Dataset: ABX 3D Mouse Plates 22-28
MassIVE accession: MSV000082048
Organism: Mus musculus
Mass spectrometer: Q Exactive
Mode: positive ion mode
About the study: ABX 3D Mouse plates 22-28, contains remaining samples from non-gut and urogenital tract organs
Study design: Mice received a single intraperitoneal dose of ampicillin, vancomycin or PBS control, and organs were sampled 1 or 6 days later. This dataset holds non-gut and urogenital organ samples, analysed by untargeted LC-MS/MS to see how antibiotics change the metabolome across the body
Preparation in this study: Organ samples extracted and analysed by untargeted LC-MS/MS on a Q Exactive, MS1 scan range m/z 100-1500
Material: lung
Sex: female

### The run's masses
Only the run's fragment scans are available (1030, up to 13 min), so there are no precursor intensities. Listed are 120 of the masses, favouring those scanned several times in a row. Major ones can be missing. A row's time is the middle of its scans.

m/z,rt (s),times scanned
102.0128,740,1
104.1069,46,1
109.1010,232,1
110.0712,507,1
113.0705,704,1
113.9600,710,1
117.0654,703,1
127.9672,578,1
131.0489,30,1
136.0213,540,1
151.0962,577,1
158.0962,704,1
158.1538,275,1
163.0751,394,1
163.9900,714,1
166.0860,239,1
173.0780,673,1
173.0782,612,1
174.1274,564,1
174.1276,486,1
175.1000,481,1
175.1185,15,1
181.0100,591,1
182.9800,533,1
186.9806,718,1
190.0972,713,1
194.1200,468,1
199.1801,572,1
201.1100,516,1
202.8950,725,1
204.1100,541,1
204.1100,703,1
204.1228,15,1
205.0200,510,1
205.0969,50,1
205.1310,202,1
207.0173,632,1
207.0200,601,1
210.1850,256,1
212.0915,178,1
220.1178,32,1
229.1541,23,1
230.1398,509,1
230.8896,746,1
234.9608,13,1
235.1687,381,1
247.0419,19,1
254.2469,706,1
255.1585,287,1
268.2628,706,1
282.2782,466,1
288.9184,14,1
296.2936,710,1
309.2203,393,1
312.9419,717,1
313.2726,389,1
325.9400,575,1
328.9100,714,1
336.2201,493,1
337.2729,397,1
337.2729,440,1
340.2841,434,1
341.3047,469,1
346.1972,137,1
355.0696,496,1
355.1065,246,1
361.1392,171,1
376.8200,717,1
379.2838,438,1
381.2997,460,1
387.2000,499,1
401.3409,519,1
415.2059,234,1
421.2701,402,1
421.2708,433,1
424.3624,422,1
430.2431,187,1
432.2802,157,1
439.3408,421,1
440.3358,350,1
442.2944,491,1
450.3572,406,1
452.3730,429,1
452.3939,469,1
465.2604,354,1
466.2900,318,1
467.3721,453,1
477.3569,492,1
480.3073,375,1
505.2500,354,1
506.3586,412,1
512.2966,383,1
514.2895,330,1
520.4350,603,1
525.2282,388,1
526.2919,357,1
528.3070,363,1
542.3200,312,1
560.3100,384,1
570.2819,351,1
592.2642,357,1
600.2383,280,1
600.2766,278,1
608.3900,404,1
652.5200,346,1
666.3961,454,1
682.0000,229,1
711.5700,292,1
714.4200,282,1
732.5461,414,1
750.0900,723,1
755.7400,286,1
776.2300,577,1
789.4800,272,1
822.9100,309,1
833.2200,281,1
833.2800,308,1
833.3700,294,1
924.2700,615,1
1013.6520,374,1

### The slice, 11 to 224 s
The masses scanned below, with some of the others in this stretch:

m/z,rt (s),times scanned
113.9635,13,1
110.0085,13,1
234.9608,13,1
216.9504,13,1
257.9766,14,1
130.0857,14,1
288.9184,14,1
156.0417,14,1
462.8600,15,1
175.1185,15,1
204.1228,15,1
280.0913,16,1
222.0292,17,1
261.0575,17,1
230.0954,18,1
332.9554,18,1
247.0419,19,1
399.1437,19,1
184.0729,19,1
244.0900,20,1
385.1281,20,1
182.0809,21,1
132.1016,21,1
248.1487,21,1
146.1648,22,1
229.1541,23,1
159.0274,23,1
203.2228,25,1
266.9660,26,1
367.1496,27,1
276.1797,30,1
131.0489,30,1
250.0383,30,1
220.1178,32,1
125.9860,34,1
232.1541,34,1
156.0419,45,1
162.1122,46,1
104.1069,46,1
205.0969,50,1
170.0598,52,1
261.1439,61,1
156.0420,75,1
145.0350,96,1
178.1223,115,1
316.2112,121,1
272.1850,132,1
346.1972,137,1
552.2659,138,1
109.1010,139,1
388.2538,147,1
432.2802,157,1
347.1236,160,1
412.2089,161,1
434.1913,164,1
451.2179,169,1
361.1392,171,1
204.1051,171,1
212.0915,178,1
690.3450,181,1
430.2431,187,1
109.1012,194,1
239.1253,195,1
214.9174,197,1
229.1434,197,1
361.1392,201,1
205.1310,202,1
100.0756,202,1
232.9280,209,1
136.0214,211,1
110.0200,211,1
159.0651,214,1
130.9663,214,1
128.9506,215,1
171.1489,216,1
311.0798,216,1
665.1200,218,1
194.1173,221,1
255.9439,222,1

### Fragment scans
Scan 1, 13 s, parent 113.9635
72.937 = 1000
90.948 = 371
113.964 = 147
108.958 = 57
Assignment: Likely iron adduct ion: FeC2H4NO+. (p = 0.97)

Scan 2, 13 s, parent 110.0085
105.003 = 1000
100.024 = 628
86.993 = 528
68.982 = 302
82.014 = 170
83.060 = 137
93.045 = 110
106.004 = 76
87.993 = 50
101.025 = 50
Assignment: Likely magnesium adduct ion: MgC3H4NO2+. (p = 0.96)

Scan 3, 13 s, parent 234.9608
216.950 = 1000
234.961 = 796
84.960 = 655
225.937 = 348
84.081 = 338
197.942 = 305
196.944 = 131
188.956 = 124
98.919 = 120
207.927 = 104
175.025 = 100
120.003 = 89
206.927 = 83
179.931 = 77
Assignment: Likely inorganic or metal-containing ion. (p = 0.80)

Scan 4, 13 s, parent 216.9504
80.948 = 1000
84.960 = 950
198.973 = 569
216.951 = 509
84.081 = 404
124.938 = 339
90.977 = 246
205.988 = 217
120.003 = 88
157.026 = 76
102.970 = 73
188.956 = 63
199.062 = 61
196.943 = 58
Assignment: Likely inorganic or metal-containing ion. This scan alone may not settle the call. (p = 0.78)

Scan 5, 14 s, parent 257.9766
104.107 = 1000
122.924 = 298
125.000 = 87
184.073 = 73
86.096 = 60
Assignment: Likely inorganic or metal-containing ion. This scan alone may not settle the call. (p = 0.78)

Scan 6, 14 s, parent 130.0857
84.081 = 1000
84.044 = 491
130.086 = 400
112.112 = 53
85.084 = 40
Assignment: Tentatively Pipecolic acid, O=C(O)C1CCCCN1 (C6H11NO2, [M+H]+). (p = 0.70). Class: Carboxylic acids and derivatives.
Annotated peaks:
- 130.086: C6H12NO2+ precursor
- 84.081: C5H10N+ loss of CH2O2
- 84.044: C4H6NO+ loss of C2H6O
Possible structures for C6H11NO2 [M+H]+ (probability):
- Pipecolic acid, O=C(O)C1CCCCN1: 70%
- not listed: 30%

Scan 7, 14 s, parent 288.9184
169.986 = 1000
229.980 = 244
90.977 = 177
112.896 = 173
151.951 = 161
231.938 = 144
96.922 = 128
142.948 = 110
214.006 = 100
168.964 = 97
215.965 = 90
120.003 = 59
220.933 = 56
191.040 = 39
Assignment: Likely inorganic or metal-containing ion. (p = 0.80)

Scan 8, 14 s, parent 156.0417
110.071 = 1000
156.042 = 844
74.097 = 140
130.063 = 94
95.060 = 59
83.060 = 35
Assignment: Likely inorganic or metal-containing ion. This scan alone may not settle the call. (p = 0.78)

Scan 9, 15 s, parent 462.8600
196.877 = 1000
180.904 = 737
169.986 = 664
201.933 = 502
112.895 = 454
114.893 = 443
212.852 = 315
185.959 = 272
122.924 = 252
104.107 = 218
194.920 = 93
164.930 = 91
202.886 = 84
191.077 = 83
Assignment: Likely inorganic or metal-containing ion. (p = 0.80)

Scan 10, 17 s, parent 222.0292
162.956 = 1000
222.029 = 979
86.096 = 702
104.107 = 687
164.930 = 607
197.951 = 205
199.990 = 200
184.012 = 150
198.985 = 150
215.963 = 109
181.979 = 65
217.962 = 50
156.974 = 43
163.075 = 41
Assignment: Tentatively Phosphocholine, C[N+](C)(C)CCOP(=O)([O-])O (C5H14NO4P, [M+K]+). (p = 0.61). Class: Organic phosphoric acids and derivatives.
Annotated peaks:
- 222.029: C5H14KNO4P+ precursor
- 162.956: C2H5KO4P+ loss of C3H9N
- 104.107: C5H14NO+
- 86.096: C5H12N+
Possible structures for C5H14NO4P [M+K]+ (probability):
- Phosphocholine, C[N+](C)(C)CCOP(=O)([O-])O: 61%
- not listed: 39%

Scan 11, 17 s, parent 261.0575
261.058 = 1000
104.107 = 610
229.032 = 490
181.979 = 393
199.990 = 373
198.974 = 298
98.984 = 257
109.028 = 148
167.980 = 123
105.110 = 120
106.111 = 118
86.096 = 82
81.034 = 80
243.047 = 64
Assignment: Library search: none. No confident formula. Mass differences fit H2O to 243.047, CH4O to 229.032. By mass alone: 109.028 C6H5O2+, 81.034 C5H5O+.

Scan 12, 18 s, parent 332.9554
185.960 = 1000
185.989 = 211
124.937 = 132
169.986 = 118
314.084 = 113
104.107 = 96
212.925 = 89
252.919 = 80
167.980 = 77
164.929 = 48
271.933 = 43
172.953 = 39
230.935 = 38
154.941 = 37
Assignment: Likely inorganic or metal-containing ion. (p = 0.80)

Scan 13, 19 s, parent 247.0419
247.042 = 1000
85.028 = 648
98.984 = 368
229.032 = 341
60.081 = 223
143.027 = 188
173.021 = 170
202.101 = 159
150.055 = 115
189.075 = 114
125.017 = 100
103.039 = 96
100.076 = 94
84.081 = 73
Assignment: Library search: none. No confident formula. Mass differences fit H2O to 229.032. By mass alone: 103.039 C4H7O3+, 85.028 C4H5O2+. Commonly read as 85.028 (the acylcarnitine marker), though other structures fit.

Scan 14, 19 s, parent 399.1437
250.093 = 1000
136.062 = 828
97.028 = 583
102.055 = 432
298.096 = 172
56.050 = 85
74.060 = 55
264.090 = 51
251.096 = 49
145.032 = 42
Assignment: [M+H]+ of S-adenosyl-L-methionine (C15H22N6O5S); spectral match. C[S+](CCC(N)C(=O)[O-])CC1OC(n2cnc3c(N)ncnc32)C(O)C1O.
Annotated peaks:
- 298.096: C11H16N5O3S+
- 264.090: C10H18NO5S+ from *C1OC(C[S+](C)CCC(N)C(=O)[O-])C(O)C1O
- 250.093: C10H12N5O3+ from *CC1OC(n2cnc3c(N)ncnc32)C(O)C1O
- 145.032: C6H9O2S+
- 136.062: C5H6N5+ protonated adenine
- 102.055: C4H8NO2+
- 97.028: C5H5O2+
- 74.060: C3H8NO+
- 56.050: C3H6N+

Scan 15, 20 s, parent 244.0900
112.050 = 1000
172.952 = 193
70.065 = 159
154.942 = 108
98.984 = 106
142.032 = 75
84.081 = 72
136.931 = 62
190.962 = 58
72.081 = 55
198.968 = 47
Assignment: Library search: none. No confident formula.

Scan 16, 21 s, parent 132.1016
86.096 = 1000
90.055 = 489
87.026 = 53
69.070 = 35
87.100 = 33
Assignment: [M+H]+ of C6H13NO2; a weak lead is Leucine, CC(C)CC(N)C(=O)O or something close to it. (p = 0.55). Class: Carboxylic acids and derivatives.
Annotated peaks:
- 90.055: C3H8NO2+ loss of C3H6
- 86.096: C5H12N+ loss of CH2O2

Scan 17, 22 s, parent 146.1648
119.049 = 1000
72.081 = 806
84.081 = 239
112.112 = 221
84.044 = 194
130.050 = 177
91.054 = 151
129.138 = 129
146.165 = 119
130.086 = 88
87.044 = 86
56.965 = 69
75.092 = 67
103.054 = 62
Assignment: Likely spermidine, NCCCCNCCCN (C7H19N3, [M+H]+). Much of the strong signal is not assigned to this ion.

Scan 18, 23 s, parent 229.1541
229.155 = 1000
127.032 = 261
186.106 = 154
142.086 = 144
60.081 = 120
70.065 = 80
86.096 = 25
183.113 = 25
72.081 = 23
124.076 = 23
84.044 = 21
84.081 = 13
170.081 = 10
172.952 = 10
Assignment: Ion formula C11H21N2O3+; adduct and structure open. This scan alone may not settle the call.

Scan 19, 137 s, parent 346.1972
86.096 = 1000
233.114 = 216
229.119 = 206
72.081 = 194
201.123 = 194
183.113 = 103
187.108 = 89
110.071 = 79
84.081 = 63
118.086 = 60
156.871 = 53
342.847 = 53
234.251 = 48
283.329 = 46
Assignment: Ion C15H28N3O6+, likely [M+H]+ of C15H27N3O6; structure open. (p = 0.97).
Annotated peaks:
- 233.114: C9H17N2O5+
- 201.123: C9H17N2O3+
- 187.108: C8H15N2O3+
- 183.113: C9H15N2O2+
- 118.086: C5H12NO2+
- 110.071: C5H8N3+
- 86.096: C5H12N+
- 84.081: C5H10N+
- 72.081: C4H10N+
Possible structures for C15H27N3O6 [M+H]+ (probability):
- Ile-Asp-Val, CCC(C)C(N)C(=O)NC(CC(=O)O)C(=O)NC(C(=O)O)C(C)C: 48%
- Leu-Asp-Val, CC(C)CC(N)C(=O)NC(CC(=O)O)C(=O)NC(C(=O)O)C(C)C: 17%
- not listed: 35%

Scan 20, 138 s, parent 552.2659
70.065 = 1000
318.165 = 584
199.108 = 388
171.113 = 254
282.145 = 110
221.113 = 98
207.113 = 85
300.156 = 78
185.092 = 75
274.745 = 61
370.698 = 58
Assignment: Ion C25H38N5O9+, likely [M+H]+ of C25H37N5O9; structure open. (p = 0.98). Class: Polypeptides.
Annotated peaks:
- 318.165: C13H24N3O6+
- 300.156: C13H22N3O5+
- 282.145: C13H20N3O4+
- 221.113: C8H17N2O5+
- 207.113: C11H15N2O2+
- 199.108: C9H15N2O3+
- 185.092: C8H13N2O3+
- 171.113: C8H15N2O2+
- 70.065: C4H8N+
Possible structures for C25H37N5O9 [M+H]+ (probability):
- CC(O)C(NC(=O)C(NC(=O)C1CCCN1C(=O)C(Cc1ccccc1)NC(=O)C(N)CO)C(C)O)C(=O)O (in silico): 20%
- not listed: 80%

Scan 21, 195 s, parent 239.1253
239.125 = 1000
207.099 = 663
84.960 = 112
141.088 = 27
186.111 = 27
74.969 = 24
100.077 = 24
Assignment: Best ion formula, uncertain: C11H20NaO4+. (p = 0.72).
Annotated peaks:
- 239.125: C11H20NaO4+ precursor
- 207.099: C10H16NaO3+ loss of CH4O
- 141.088: C6H14NaO2+ loss of C5H6O2

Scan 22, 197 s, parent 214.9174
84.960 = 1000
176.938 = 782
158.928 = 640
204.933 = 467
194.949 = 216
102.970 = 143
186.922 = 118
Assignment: Likely inorganic or metal-containing ion. (p = 0.80)

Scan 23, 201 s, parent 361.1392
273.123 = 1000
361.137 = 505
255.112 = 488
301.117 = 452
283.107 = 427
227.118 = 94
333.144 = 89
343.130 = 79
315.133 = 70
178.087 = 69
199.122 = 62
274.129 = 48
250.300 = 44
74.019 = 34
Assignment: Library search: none. Candidate ion formulas, none certain: C18H21N2O6+ 0.89. Top candidate: [M+H]+ of C18H20N2O6. Under C18H21N2O6+: fragment formulas: 343.130 C18H19N2O5+, 333.144 C17H21N2O5+, 315.133 C17H19N2O4+, 301.117 C16H17N2O4+, 283.107 C16H15N2O3+, 273.123 C15H17N2O3+, 255.112 C15H15N2O2+, 227.118 C14H15N2O+, 199.122 C13H15N2+, 178.087 C10H12NO2+.

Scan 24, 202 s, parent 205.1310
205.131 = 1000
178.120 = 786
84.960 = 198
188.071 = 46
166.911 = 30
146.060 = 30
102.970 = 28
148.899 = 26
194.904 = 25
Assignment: Best ion formula, uncertain: C10H18N2NaO+. (p = 0.79).
Annotated peaks:
- 205.131: C10H18N2NaO+ precursor
- 178.120: C9H17NNaO+ loss of HCN

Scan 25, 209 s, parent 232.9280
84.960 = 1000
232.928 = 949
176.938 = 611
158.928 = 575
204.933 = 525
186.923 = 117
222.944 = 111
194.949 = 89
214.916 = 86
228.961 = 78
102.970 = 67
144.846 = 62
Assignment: Likely inorganic or metal-containing ion. (p = 0.80)

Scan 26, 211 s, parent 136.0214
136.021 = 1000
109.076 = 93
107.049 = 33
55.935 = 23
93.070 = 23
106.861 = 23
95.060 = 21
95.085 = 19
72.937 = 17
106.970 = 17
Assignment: Likely inorganic or metal-containing ion. This scan alone may not settle the call. (p = 0.78)

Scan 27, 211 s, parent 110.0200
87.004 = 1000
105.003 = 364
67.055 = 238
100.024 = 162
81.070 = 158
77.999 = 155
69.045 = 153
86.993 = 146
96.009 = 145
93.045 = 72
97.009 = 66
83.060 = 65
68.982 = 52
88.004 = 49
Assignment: Likely inorganic or metal-containing ion. (p = 0.65)

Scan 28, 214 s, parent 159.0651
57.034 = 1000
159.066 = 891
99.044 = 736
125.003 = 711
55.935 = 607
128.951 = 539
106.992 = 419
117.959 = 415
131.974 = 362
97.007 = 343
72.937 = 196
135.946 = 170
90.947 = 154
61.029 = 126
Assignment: Best ion formula, uncertain: C7H11O4+.

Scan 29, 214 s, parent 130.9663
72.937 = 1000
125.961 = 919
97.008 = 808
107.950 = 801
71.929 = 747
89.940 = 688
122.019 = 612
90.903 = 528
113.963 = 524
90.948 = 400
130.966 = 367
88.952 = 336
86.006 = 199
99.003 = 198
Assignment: Likely iron adduct ion: FeC2H5NO2+. (p = 0.97)

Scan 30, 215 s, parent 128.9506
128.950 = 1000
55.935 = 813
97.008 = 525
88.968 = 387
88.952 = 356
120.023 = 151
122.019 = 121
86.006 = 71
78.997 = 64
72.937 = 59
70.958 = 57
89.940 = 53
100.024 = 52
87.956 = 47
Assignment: Likely inorganic or metal-containing ion. (p = 0.80)

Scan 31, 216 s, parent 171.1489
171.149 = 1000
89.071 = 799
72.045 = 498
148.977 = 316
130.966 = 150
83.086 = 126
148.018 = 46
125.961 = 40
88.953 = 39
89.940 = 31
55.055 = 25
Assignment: Tentatively 3-Cyclohexyl-1,1-dimethylurea, CN(C)C(=O)NC1CCCCC1 (C9H18N2O, [M+H]+). (p = 0.58).
Annotated peaks:
- 171.149: C9H19N2O+ precursor
- 89.071: C3H9N2O+ loss of C6H10
- 83.086: C6H11+ loss of C3H8N2O
- 72.045: C3H6NO+ loss of C6H13N
Possible structures for C9H18N2O [M+H]+ (probability):
- 3-Cyclohexyl-1,1-dimethylurea, CN(C)C(=O)NC1CCCCC1: 58%
- not listed: 42%

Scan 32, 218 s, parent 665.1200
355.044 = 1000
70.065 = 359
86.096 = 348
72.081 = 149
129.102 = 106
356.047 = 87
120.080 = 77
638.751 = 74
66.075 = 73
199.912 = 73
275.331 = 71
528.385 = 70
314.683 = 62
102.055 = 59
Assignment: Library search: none. No confident formula. By mass alone: 129.102 C6H13N2O+, 120.080 C8H10N+, 102.055 C4H8NO2+, 86.096 C5H12N+, 72.081 C4H10N+, 70.065 C4H8N+. Commonly read as 86.096 (leucine or isoleucine immonium), 70.065 (proline immonium), though other structures fit.

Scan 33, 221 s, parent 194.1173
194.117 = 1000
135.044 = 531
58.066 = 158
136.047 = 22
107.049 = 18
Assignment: Tentatively (4-carboxyphenyl)methyl-trimethylazanium, C[N+](C)(C)Cc1ccc(C(=O)O)cc1 (C11H16NO2, [M]+). (p = 0.58).
Annotated peaks:
- 194.117: C11H16NO2+ precursor
- 135.044: C8H7O2+ loss of C3H9N
- 58.066: C3H8N+
Possible structures for C11H16NO2 [M]+ (probability):
- (4-carboxyphenyl)methyl-trimethylazanium, C[N+](C)(C)Cc1ccc(C(=O)O)cc1: 58%
- (3-carboxyphenyl)methyl-trimethylazanium, C[N+](C)(C)Cc1cccc(C(=O)O)c1: 6%
- not listed: 36%

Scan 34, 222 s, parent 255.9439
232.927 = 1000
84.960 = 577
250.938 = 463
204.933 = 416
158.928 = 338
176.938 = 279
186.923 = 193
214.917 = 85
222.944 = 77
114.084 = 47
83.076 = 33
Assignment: Likely inorganic or metal-containing ion. (p = 0.80)

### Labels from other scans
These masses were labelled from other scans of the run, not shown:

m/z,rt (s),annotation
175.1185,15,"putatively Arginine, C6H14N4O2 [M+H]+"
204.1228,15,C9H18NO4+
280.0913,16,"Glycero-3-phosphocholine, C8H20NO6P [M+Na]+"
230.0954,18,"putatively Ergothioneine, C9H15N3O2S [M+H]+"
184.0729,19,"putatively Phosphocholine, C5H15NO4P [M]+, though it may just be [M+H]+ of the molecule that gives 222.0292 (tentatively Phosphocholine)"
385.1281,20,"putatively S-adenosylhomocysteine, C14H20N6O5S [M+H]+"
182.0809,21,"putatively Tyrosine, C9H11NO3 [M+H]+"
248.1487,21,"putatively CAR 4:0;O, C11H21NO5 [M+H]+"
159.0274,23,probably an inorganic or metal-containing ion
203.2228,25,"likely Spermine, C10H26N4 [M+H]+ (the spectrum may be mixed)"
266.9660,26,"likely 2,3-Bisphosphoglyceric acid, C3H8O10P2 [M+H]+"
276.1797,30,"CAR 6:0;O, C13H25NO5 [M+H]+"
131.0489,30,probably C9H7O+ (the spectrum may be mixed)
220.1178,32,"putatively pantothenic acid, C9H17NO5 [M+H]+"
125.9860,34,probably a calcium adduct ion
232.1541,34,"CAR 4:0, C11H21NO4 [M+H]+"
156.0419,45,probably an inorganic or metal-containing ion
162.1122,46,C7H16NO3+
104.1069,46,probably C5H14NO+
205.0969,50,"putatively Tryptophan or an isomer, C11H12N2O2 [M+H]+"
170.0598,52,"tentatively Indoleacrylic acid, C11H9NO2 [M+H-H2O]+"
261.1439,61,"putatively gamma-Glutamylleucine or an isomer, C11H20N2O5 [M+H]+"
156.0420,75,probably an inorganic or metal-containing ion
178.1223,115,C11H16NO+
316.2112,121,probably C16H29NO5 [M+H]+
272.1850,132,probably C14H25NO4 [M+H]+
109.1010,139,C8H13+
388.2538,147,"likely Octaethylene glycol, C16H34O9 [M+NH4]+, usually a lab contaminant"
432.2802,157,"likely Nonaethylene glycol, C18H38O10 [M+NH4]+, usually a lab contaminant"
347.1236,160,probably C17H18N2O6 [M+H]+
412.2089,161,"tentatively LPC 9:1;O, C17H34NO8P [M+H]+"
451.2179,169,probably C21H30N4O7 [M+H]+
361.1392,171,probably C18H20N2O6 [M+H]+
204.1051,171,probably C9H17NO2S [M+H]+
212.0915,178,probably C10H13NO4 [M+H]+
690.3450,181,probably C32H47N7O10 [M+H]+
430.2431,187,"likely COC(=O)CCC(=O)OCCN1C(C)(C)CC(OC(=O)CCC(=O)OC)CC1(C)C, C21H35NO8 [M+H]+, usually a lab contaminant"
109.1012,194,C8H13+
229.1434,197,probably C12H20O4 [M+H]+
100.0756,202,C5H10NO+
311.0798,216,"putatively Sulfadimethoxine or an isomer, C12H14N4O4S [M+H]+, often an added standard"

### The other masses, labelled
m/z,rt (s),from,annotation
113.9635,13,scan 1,probably an iron adduct ion
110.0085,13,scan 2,probably a magnesium adduct ion
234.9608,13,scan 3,probably an inorganic or metal-containing ion
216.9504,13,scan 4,probably an inorganic or metal-containing ion
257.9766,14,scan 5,probably an inorganic or metal-containing ion
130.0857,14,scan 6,"tentatively Pipecolic acid, C6H11NO2 [M+H]+"
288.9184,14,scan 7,probably an inorganic or metal-containing ion
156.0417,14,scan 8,probably an inorganic or metal-containing ion
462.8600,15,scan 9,probably an inorganic or metal-containing ion
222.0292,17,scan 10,"tentatively Phosphocholine, C5H14NO4P [M+K]+"
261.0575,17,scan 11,no label
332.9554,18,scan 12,probably an inorganic or metal-containing ion
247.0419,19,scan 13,no label
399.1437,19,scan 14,"putatively S-adenosyl-L-methionine, C15H22N6O5S [M+H]+"
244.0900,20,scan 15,no label
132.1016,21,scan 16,"tentatively Leucine or an isomer, C6H13NO2 [M+H]+"
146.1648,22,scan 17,"likely spermidine, C7H19N3 [M+H]+ (the spectrum may be mixed)"
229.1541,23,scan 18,probably C11H21N2O3+
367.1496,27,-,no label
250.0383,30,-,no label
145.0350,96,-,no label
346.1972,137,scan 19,probably C15H27N3O6 [M+H]+
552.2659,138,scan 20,probably C25H37N5O9 [M+H]+
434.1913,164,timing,probably [M+Na]+ of the molecule that gives 412.2089 (tentatively LPC 9:1;O)
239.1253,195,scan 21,tentatively C11H20NaO4+
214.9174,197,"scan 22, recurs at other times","probably an inorganic or metal-containing ion (perhaps background, or a peak's tail)"
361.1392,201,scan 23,no label
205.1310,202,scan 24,tentatively C10H18N2NaO+
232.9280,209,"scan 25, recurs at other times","probably an inorganic or metal-containing ion (perhaps background, or a peak's tail)"
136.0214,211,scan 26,probably an inorganic or metal-containing ion
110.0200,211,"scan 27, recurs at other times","probably an inorganic or metal-containing ion (perhaps background, or a peak's tail)"
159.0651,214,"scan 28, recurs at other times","tentatively C7H11O4+ (perhaps background, or a peak's tail)"
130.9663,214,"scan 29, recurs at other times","probably an iron adduct ion (perhaps background, or a peak's tail)"
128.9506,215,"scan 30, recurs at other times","probably an inorganic or metal-containing ion (perhaps background, or a peak's tail)"
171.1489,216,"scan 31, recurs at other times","tentatively 3-Cyclohexyl-1,1-dimethylurea, C9H18N2O [M+H]+ (perhaps background, or a peak's tail)"
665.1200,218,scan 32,no label
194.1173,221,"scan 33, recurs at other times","tentatively (4-carboxyphenyl)methyl-trimethylazanium, C11H16NO2 [M]+, usually a lab contaminant (perhaps background, or a peak's tail)"
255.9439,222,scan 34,probably an inorganic or metal-containing ion

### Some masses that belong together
- At 161 s, 2 masses probably come from one molecule, tentatively LPC 9:1;O (C17H34NO8P): 412.2089 [M+H]+ and 434.1913 [M+Na]+.